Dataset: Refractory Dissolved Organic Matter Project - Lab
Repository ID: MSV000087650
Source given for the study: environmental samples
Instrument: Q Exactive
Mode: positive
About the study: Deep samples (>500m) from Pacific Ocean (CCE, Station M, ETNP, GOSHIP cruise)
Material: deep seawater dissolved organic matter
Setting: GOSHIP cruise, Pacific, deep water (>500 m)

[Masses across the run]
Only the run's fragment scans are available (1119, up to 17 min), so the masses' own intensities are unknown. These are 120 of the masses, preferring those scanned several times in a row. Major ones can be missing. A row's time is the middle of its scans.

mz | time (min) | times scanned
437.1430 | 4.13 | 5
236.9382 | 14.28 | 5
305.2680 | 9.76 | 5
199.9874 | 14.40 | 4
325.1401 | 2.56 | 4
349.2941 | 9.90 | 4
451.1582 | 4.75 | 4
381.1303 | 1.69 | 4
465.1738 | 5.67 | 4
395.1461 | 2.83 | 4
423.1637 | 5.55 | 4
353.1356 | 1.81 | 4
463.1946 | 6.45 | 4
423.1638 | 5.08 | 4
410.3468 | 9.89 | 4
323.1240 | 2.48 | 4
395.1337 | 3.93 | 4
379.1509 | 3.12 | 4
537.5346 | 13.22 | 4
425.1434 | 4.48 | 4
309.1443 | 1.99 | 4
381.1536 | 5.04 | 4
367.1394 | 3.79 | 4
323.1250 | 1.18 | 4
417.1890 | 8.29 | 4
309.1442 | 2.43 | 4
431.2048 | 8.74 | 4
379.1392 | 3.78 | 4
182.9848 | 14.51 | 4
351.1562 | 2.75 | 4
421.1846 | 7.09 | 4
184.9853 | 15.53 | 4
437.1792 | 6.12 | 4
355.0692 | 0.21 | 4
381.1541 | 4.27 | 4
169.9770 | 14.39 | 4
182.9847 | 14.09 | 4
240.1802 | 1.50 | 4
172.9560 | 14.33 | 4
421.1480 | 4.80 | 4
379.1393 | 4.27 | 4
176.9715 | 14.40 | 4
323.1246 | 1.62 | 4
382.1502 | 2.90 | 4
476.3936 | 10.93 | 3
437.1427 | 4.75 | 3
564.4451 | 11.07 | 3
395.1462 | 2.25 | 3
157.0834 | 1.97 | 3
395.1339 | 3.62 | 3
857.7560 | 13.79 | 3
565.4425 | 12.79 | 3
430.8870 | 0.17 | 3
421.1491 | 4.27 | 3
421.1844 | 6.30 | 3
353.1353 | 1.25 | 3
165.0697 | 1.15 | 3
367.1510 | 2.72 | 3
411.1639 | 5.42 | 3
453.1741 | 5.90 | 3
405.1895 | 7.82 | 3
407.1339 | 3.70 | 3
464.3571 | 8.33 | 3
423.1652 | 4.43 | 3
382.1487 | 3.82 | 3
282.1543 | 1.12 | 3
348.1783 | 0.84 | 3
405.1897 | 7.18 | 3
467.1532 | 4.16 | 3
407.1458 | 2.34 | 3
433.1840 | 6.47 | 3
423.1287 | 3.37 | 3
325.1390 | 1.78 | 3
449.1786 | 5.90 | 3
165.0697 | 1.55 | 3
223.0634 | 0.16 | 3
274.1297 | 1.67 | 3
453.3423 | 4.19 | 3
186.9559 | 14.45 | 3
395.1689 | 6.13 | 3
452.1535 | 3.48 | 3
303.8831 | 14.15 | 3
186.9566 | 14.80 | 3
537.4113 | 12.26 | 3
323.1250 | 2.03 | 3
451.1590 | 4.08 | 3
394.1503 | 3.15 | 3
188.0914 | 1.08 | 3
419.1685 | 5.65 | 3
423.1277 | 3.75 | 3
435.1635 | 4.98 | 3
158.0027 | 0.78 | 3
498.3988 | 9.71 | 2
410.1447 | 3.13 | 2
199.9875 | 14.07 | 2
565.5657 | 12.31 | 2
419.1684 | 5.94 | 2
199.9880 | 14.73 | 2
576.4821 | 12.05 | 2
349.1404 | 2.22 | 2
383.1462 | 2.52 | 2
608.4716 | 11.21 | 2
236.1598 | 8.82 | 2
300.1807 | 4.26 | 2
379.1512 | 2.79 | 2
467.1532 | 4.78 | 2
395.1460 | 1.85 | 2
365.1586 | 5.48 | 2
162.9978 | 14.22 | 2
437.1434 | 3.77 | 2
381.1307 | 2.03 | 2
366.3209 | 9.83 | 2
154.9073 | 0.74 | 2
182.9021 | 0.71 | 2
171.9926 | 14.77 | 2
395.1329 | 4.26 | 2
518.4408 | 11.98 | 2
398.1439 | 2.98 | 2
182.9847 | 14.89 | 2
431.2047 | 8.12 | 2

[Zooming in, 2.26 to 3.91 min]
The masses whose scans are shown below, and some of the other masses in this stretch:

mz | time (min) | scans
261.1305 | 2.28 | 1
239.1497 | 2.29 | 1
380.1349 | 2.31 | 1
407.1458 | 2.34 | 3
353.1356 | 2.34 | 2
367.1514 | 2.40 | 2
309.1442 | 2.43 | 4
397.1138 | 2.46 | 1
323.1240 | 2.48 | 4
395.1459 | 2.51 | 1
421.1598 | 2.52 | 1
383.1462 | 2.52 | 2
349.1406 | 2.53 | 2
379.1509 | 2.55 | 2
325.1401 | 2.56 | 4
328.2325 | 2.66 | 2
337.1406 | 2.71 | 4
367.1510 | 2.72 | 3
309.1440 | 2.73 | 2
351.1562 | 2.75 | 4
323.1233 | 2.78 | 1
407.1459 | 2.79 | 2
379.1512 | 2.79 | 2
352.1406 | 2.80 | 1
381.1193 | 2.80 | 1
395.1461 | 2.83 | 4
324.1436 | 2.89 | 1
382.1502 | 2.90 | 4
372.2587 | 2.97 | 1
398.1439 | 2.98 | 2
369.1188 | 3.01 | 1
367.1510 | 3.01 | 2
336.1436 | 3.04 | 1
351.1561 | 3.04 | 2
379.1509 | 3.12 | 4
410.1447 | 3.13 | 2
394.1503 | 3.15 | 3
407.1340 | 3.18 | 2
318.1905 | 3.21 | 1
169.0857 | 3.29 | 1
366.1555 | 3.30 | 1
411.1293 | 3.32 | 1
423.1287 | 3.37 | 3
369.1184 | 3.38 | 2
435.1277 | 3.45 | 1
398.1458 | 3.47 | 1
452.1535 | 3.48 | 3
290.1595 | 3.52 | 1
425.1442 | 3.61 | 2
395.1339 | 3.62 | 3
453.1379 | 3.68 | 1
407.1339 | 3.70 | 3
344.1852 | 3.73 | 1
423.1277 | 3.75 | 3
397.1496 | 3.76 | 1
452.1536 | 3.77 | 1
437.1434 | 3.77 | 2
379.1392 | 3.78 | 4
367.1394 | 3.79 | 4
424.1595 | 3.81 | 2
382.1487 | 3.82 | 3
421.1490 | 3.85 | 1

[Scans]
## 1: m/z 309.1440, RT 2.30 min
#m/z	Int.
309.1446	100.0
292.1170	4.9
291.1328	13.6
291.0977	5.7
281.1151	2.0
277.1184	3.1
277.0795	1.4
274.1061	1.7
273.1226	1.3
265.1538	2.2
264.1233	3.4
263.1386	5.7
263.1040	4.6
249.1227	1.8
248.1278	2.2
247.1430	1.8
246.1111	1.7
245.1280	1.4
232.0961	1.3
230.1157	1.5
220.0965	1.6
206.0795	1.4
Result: The ion is C15H21N2O5+. Confidence 1.00.
Peak assignments: m/z 309.1446 C15H21N2O5+ precursor; m/z 292.1170 C15H18NO5+ loss of NH3; m/z 291.1328 C15H19N2O4+ loss of H2O; m/z 274.1061 C15H16NO4+ loss of H2O + NH3; m/z 273.1226 C15H17N2O3+ loss of 2 H2O; m/z 265.1538 C14H21N2O3+ loss of CO2; m/z 263.1386 C14H19N2O3+ loss of CH2O2; m/z 249.1227 C13H17N2O3+ loss of C2H4O2; m/z 248.1278 C14H18NO3+ loss of CH3NO2; m/z 247.1430 C14H19N2O2+ loss of CH2O3; m/z 246.1111 C14H16NO3+ loss of CH5NO2; m/z 245.1280 C14H17N2O2+ loss of CH2O2 + H2O; m/z 232.0961 C13H14NO3+ loss of C2H7NO2; m/z 230.1157 C14H16NO2+ loss of CH5NO3; m/z 220.0965 C12H14NO3+ loss of C3H7NO2; m/z 206.0795 C11H12NO3+

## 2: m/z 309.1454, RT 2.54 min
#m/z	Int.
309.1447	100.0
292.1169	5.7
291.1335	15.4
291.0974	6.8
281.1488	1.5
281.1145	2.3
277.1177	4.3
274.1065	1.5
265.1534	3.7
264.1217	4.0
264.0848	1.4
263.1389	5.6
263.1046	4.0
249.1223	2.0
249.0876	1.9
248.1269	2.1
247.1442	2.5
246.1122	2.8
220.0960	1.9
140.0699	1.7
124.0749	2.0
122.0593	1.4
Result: The ion is C15H21N2O5+. Confidence 1.00.
Peak assignments: m/z 309.1447 C15H21N2O5+ precursor; m/z 292.1169 C15H18NO5+ loss of NH3; m/z 291.1335 C15H19N2O4+ loss of H2O; m/z 281.1488 C14H21N2O4+ loss of CO; m/z 277.1177 C14H17N2O4+ loss of CH4O; m/z 274.1065 C15H16NO4+ loss of H2O + NH3; m/z 265.1534 C14H21N2O3+ loss of CO2; m/z 264.1217 C14H18NO4+ loss of CH3NO; m/z 264.0848 C13H14NO5+ loss of C2H7N; m/z 263.1389 C14H19N2O3+ loss of CH2O2; m/z 249.1223 C13H17N2O3+ loss of C2H4O2; m/z 248.1269 C14H18NO3+ loss of CH3NO2; m/z 246.1122 C14H16NO3+ loss of CH5NO2; m/z 220.0960 C12H14NO3+ loss of C3H7NO2; m/z 140.0699 C7H10NO2+; m/z 124.0749 C7H10NO+; m/z 122.0593 C7H8NO+

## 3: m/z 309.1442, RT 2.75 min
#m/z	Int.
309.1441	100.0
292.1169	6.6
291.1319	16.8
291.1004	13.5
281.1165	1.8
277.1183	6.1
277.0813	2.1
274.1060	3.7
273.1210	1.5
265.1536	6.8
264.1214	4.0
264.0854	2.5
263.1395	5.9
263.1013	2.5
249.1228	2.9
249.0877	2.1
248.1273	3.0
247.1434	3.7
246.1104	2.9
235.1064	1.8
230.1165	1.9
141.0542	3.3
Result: The ion is C15H21N2O5+. Confidence 1.00.
Peak assignments: m/z 309.1441 C15H21N2O5+ precursor; m/z 292.1169 C15H18NO5+ loss of NH3; m/z 291.1319 C15H19N2O4+ loss of H2O; m/z 277.1183 C14H17N2O4+ loss of CH4O; m/z 274.1060 C15H16NO4+ loss of H2O + NH3; m/z 265.1536 C14H21N2O3+ loss of CO2; m/z 264.1214 C14H18NO4+ loss of CH3NO; m/z 264.0854 C13H14NO5+ loss of C2H7N; m/z 263.1013 C13H15N2O4+ loss of C2H6O; m/z 249.1228 C13H17N2O3+ loss of C2H4O2; m/z 248.1273 C14H18NO3+ loss of CH3NO2; m/z 247.1434 C14H19N2O2+ loss of CH2O3; m/z 235.1064 C12H15N2O3+ loss of C3H6O2; m/z 230.1165 C14H16NO2+ loss of CH5NO3; m/z 141.0542 C7H9O3+

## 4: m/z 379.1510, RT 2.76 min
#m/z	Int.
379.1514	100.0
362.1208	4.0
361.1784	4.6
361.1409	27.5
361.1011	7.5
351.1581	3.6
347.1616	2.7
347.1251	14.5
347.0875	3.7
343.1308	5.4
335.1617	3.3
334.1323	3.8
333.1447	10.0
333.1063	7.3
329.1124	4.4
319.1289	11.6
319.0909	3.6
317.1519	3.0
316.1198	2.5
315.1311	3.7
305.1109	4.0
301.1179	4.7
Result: Likely formula C21H24O5 ([M+Na]+, ion C21H24NaO5+). This scan alone may not settle the call. Confidence 0.73.
Peak assignments: m/z 379.1514 C21H24NaO5+ precursor; m/z 361.1409 C21H22NaO4+ loss of H2O; m/z 347.1251 C20H20NaO4+ loss of CH4O; m/z 335.1617 C20H24NaO3+ loss of CO2; m/z 333.1447 C20H22NaO3+ loss of CH2O2; m/z 319.1289 C19H20NaO3+ loss of C2H4O2; m/z 301.1179 C19H18NaO2+ loss of C2H6O3

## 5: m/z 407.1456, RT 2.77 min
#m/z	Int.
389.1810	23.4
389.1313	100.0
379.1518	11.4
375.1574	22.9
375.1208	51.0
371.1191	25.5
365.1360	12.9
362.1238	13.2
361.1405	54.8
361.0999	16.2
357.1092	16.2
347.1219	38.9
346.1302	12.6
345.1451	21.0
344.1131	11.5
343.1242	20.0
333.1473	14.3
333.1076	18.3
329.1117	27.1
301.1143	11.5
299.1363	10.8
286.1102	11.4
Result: Precursor loses CH3NO to 362.1238, CH2O2 to 361.1405.

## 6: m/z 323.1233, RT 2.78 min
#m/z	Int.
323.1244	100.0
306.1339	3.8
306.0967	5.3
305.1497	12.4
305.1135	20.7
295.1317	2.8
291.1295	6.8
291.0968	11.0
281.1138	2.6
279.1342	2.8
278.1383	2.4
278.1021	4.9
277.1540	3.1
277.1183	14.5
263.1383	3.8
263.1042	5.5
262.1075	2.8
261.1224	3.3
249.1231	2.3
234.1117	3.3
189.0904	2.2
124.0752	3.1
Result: Precursor loses NH3 to 306.0967, CH4O to 291.0968, CH3NO to 278.1021, CH2O2 to 277.1183. Small ions: 124.0752 C7H10NO+.

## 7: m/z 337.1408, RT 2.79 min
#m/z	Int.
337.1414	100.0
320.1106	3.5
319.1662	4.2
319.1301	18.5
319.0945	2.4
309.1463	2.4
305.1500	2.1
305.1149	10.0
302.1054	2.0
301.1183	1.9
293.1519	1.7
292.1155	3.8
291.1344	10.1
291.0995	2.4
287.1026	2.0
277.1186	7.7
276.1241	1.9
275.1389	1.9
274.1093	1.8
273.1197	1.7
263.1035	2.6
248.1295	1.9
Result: Precursor loses H2O to 319.1301, CH4O to 305.1149, CH2O2 to 291.1344, C2H4O2 to 277.1186.

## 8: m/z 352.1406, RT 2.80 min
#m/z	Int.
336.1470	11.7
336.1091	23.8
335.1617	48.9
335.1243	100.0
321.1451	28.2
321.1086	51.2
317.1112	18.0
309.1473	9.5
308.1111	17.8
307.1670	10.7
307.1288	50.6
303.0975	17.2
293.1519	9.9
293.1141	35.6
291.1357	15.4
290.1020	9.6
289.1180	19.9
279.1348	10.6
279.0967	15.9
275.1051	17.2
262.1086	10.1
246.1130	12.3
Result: Likely metal adduct ion. Confidence 0.62.

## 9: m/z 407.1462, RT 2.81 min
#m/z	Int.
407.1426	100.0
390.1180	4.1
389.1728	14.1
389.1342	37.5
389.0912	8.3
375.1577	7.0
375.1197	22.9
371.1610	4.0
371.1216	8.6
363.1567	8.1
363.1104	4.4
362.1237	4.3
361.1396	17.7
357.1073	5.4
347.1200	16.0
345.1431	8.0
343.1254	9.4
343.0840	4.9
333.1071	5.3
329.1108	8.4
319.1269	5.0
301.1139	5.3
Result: Precursor loses H2O to 389.1342, CH4O to 375.1197, CO2 to 363.1567, CH2O2 to 361.1396.

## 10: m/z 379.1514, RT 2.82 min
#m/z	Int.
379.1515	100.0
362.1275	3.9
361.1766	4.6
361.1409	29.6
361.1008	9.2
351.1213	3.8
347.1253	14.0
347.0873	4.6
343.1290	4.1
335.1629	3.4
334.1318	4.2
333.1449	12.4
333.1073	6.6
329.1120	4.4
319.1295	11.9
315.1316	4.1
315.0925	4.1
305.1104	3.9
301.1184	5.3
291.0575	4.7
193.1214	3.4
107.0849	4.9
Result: Ion formula probably C21H24NaO5+. Confidence 0.63.
Peak assignments: m/z 379.1515 C21H24NaO5+ precursor; m/z 361.1409 C21H22NaO4+ loss of H2O; m/z 347.1253 C20H20NaO4+ loss of CH4O; m/z 333.1449 C20H22NaO3+ loss of CH2O2; m/z 333.1073 C19H18NaO4+ loss of C2H6O; m/z 319.1295 C19H20NaO3+ loss of C2H4O2; m/z 301.1184 C19H18NaO2+ loss of C2H6O3; m/z 193.1214 C12H17O2+; m/z 107.0849 C8H11+

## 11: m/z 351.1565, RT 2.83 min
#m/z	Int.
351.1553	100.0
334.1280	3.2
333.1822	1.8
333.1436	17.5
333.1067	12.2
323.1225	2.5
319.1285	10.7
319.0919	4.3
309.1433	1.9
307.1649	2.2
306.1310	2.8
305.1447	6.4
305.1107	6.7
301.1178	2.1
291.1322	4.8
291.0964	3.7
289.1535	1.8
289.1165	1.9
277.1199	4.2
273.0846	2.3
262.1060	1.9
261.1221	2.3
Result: Ion formula probably C17H23N2O6+. Confidence 0.75.
Peak assignments: m/z 351.1553 C17H23N2O6+ precursor; m/z 334.1280 C17H20NO6+ loss of NH3; m/z 333.1436 C17H21N2O5+ loss of H2O; m/z 323.1225 C15H19N2O6+ loss of C2H4; m/z 319.1285 C16H19N2O5+ loss of CH4O; m/z 309.1433 C15H21N2O5+ loss of C2H2O; m/z 307.1649 C16H23N2O4+ loss of CO2; m/z 305.1107 C15H17N2O5+ loss of C2H6O; m/z 301.1178 C16H17N2O4+; m/z 291.1322 C15H19N2O4+ loss of C2H4O2; m/z 291.0964 C14H15N2O5+ loss of C3H8O; m/z 289.1535 C16H21N2O3+ loss of CH2O3; m/z 289.1165 C15H17N2O4+ loss of C2H6O2; m/z 262.1060 C14H16NO4+ loss of C3H7NO2; m/z 261.1221 C14H17N2O3+ loss of C3H6O3

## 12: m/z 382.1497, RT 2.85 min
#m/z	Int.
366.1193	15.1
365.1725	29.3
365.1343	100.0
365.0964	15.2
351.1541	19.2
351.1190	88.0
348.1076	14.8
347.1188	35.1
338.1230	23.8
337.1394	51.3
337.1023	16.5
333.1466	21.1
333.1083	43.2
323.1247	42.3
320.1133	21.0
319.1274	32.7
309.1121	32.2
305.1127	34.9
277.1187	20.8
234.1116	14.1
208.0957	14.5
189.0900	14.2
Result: Likely metal adduct ion. Confidence 0.73.

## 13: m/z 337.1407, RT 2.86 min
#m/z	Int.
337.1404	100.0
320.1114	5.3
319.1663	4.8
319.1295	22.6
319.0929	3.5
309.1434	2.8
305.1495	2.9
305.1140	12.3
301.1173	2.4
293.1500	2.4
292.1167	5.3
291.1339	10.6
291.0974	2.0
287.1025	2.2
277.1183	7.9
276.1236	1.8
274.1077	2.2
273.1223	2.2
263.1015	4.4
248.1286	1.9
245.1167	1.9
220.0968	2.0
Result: Precursor loses H2O to 319.1295, CH4O to 305.1140, CH2O2 to 291.1339, C2H4O2 to 277.1183.

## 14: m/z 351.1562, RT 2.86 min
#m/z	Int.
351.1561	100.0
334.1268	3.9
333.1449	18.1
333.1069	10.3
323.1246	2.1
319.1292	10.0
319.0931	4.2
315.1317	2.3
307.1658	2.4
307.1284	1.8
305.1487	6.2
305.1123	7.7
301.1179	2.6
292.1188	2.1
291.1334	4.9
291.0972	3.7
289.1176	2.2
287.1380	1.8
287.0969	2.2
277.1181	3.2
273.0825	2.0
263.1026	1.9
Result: Precursor loses H2O to 333.1449, CH4O to 319.1292, CO2 to 307.1658, C2H4O2 to 291.1334.

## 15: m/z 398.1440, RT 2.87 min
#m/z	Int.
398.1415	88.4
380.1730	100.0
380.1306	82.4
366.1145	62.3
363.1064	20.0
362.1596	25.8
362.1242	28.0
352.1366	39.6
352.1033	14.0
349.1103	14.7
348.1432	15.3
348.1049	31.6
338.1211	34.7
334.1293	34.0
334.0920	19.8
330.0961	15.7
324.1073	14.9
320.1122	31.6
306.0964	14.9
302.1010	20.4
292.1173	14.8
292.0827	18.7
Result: Precursor loses H2O + NH3 to 363.1064, C2H4O2 to 338.1211.

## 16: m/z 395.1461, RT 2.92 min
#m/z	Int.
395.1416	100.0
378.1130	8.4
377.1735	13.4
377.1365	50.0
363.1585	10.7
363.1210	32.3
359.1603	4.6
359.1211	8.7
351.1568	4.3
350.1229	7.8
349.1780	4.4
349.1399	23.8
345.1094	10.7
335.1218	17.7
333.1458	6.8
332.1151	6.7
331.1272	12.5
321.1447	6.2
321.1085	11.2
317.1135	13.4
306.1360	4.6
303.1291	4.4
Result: Precursor loses CH3NO to 350.1229, CH2O2 to 349.1399, C2H2O3 to 321.1447.

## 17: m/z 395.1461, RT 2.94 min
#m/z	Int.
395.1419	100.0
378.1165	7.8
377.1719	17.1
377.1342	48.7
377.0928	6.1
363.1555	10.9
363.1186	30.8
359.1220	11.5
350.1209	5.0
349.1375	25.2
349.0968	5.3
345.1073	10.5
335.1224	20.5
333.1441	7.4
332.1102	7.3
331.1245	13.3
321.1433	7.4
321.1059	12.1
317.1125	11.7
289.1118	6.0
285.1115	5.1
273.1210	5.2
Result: Precursor loses H2O to 377.1342, CH4O to 363.1186.

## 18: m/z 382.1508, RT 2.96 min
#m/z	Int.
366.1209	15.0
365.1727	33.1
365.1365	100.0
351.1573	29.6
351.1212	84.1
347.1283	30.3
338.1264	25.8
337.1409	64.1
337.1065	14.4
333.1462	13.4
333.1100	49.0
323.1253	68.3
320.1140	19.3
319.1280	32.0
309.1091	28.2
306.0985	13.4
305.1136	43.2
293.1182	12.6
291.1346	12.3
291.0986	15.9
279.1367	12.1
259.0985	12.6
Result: Likely metal adduct ion. Confidence 0.73.

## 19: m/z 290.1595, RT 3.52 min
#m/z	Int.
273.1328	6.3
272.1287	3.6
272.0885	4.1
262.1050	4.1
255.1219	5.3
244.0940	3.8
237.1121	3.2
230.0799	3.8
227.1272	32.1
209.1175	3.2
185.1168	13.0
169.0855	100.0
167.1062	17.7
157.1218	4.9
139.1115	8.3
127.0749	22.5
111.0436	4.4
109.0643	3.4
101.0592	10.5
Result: The ion is C13H24NO6+. Confidence 0.99.
Peak assignments: m/z 273.1328 C13H21O6+ loss of NH3; m/z 255.1219 C13H19O5+ loss of H2O + NH3; m/z 227.1272 C12H19O4+ loss of CH5NO2; m/z 185.1168 C10H17O3+; m/z 169.0855 C9H13O3+; m/z 167.1062 C10H15O2+; m/z 157.1218 C9H17O2+; m/z 139.1115 C9H15O+; m/z 127.0749 C7H11O2+; m/z 111.0436 C6H7O2+; m/z 101.0592 C5H9O2+

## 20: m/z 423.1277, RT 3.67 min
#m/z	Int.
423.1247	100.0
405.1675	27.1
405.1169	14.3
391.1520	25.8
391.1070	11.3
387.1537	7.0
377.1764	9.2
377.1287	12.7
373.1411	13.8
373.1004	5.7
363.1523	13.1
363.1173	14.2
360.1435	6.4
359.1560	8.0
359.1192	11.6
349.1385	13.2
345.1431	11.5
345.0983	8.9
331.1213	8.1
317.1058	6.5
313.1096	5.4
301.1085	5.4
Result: Precursor loses H2O to 405.1169.

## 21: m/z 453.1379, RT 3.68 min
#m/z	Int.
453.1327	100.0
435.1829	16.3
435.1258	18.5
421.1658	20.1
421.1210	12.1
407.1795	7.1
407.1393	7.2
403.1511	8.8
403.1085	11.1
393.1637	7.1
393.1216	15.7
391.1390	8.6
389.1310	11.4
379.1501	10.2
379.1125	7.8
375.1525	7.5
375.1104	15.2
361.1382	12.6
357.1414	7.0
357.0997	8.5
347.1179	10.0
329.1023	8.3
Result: Precursor loses H2O to 435.1258.

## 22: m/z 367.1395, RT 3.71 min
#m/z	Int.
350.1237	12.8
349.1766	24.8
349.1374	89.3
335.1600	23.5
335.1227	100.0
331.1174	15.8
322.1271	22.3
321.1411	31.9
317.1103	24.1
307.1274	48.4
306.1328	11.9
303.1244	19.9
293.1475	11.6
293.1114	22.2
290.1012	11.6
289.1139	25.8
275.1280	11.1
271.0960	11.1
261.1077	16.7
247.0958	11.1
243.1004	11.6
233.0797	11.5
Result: Ion formula probably C18H23O8+. This scan alone may not settle the call.

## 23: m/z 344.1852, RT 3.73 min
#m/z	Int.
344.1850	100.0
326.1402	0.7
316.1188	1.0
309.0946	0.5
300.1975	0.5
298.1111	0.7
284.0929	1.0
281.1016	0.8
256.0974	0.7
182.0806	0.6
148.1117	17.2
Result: The ion is C20H26NO4+. Confidence 0.93.
Peak assignments: m/z 344.1850 C20H26NO4+ precursor; m/z 148.1117 C10H14N+

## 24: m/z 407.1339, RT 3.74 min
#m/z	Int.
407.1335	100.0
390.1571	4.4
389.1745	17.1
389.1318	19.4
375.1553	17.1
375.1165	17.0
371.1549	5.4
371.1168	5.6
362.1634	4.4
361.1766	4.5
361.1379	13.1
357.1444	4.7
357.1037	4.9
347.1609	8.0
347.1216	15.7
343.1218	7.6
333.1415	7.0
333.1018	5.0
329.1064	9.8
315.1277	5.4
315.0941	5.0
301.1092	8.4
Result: Ion formula probably C20H23O9+. This scan alone may not settle the call.

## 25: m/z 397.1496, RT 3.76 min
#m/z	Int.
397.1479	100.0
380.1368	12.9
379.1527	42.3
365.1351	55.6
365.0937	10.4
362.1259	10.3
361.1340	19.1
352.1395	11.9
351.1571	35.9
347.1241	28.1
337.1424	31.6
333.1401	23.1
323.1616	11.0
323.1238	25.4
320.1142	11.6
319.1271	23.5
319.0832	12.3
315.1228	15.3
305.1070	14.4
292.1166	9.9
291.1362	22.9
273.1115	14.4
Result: Likely metal adduct ion. Confidence 0.71.

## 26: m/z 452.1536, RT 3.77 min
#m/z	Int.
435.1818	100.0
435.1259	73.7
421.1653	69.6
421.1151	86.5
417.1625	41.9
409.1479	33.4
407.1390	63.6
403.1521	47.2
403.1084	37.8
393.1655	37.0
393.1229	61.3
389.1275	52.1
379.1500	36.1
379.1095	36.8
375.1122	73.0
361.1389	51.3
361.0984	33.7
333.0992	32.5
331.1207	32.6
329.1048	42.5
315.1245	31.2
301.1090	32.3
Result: Precursor loses NH3 to 435.1259, HNCO to 409.1479.

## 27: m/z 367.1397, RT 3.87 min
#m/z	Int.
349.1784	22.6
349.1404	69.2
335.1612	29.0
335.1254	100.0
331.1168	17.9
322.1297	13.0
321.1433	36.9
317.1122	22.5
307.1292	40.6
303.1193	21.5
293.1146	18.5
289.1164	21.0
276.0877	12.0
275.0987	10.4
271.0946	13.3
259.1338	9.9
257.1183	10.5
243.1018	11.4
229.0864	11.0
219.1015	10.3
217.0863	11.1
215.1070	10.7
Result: Ion formula probably C18H23O8+. This scan alone may not settle the call.

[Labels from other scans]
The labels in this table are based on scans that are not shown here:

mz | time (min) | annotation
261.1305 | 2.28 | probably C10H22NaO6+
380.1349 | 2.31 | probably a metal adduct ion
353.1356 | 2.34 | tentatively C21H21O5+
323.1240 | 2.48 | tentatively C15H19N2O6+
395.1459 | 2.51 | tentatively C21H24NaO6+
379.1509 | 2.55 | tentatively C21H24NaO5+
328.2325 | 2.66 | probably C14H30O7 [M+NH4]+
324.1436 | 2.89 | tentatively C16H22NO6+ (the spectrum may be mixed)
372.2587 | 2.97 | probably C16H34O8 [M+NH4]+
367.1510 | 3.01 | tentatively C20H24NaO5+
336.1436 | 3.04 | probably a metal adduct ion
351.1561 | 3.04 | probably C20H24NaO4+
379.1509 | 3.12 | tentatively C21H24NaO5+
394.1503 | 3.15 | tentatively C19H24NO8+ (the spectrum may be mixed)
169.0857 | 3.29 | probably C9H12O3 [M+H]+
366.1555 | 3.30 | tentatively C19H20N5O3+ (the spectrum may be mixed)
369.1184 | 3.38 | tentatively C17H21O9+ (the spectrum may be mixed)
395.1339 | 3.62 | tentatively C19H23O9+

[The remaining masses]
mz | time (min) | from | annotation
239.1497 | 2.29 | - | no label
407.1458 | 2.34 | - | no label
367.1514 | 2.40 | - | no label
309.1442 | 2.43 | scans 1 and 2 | C15H21N2O5+
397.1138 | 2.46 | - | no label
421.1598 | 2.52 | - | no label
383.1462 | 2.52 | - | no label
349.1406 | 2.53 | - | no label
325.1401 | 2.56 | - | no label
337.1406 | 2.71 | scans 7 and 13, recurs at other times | no label (perhaps background, or a peak's tail)
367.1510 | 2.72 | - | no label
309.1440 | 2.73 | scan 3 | C15H21N2O5+
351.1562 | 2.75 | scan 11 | tentatively C17H23N2O6+
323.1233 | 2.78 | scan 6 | no label
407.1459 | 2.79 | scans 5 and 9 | no label
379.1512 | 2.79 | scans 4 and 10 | probably C21H24O5 [M+Na]+
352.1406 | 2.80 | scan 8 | probably a metal adduct ion
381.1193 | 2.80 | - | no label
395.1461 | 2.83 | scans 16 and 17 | no label
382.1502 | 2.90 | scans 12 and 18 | probably a metal adduct ion
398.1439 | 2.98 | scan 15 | no label
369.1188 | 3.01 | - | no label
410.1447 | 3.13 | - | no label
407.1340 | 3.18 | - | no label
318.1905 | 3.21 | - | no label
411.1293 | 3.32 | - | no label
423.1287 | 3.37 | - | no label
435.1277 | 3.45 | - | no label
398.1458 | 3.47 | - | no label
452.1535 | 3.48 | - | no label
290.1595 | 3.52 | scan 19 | C13H24NO6+
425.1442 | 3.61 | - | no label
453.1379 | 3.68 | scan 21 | no label
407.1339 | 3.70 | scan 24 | tentatively C20H23O9+
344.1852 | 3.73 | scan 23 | C20H26NO4+
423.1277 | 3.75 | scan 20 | no label
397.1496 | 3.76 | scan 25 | probably a metal adduct ion
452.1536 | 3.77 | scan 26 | no label
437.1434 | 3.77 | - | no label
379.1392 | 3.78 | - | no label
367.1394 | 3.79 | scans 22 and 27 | tentatively C18H23O8+
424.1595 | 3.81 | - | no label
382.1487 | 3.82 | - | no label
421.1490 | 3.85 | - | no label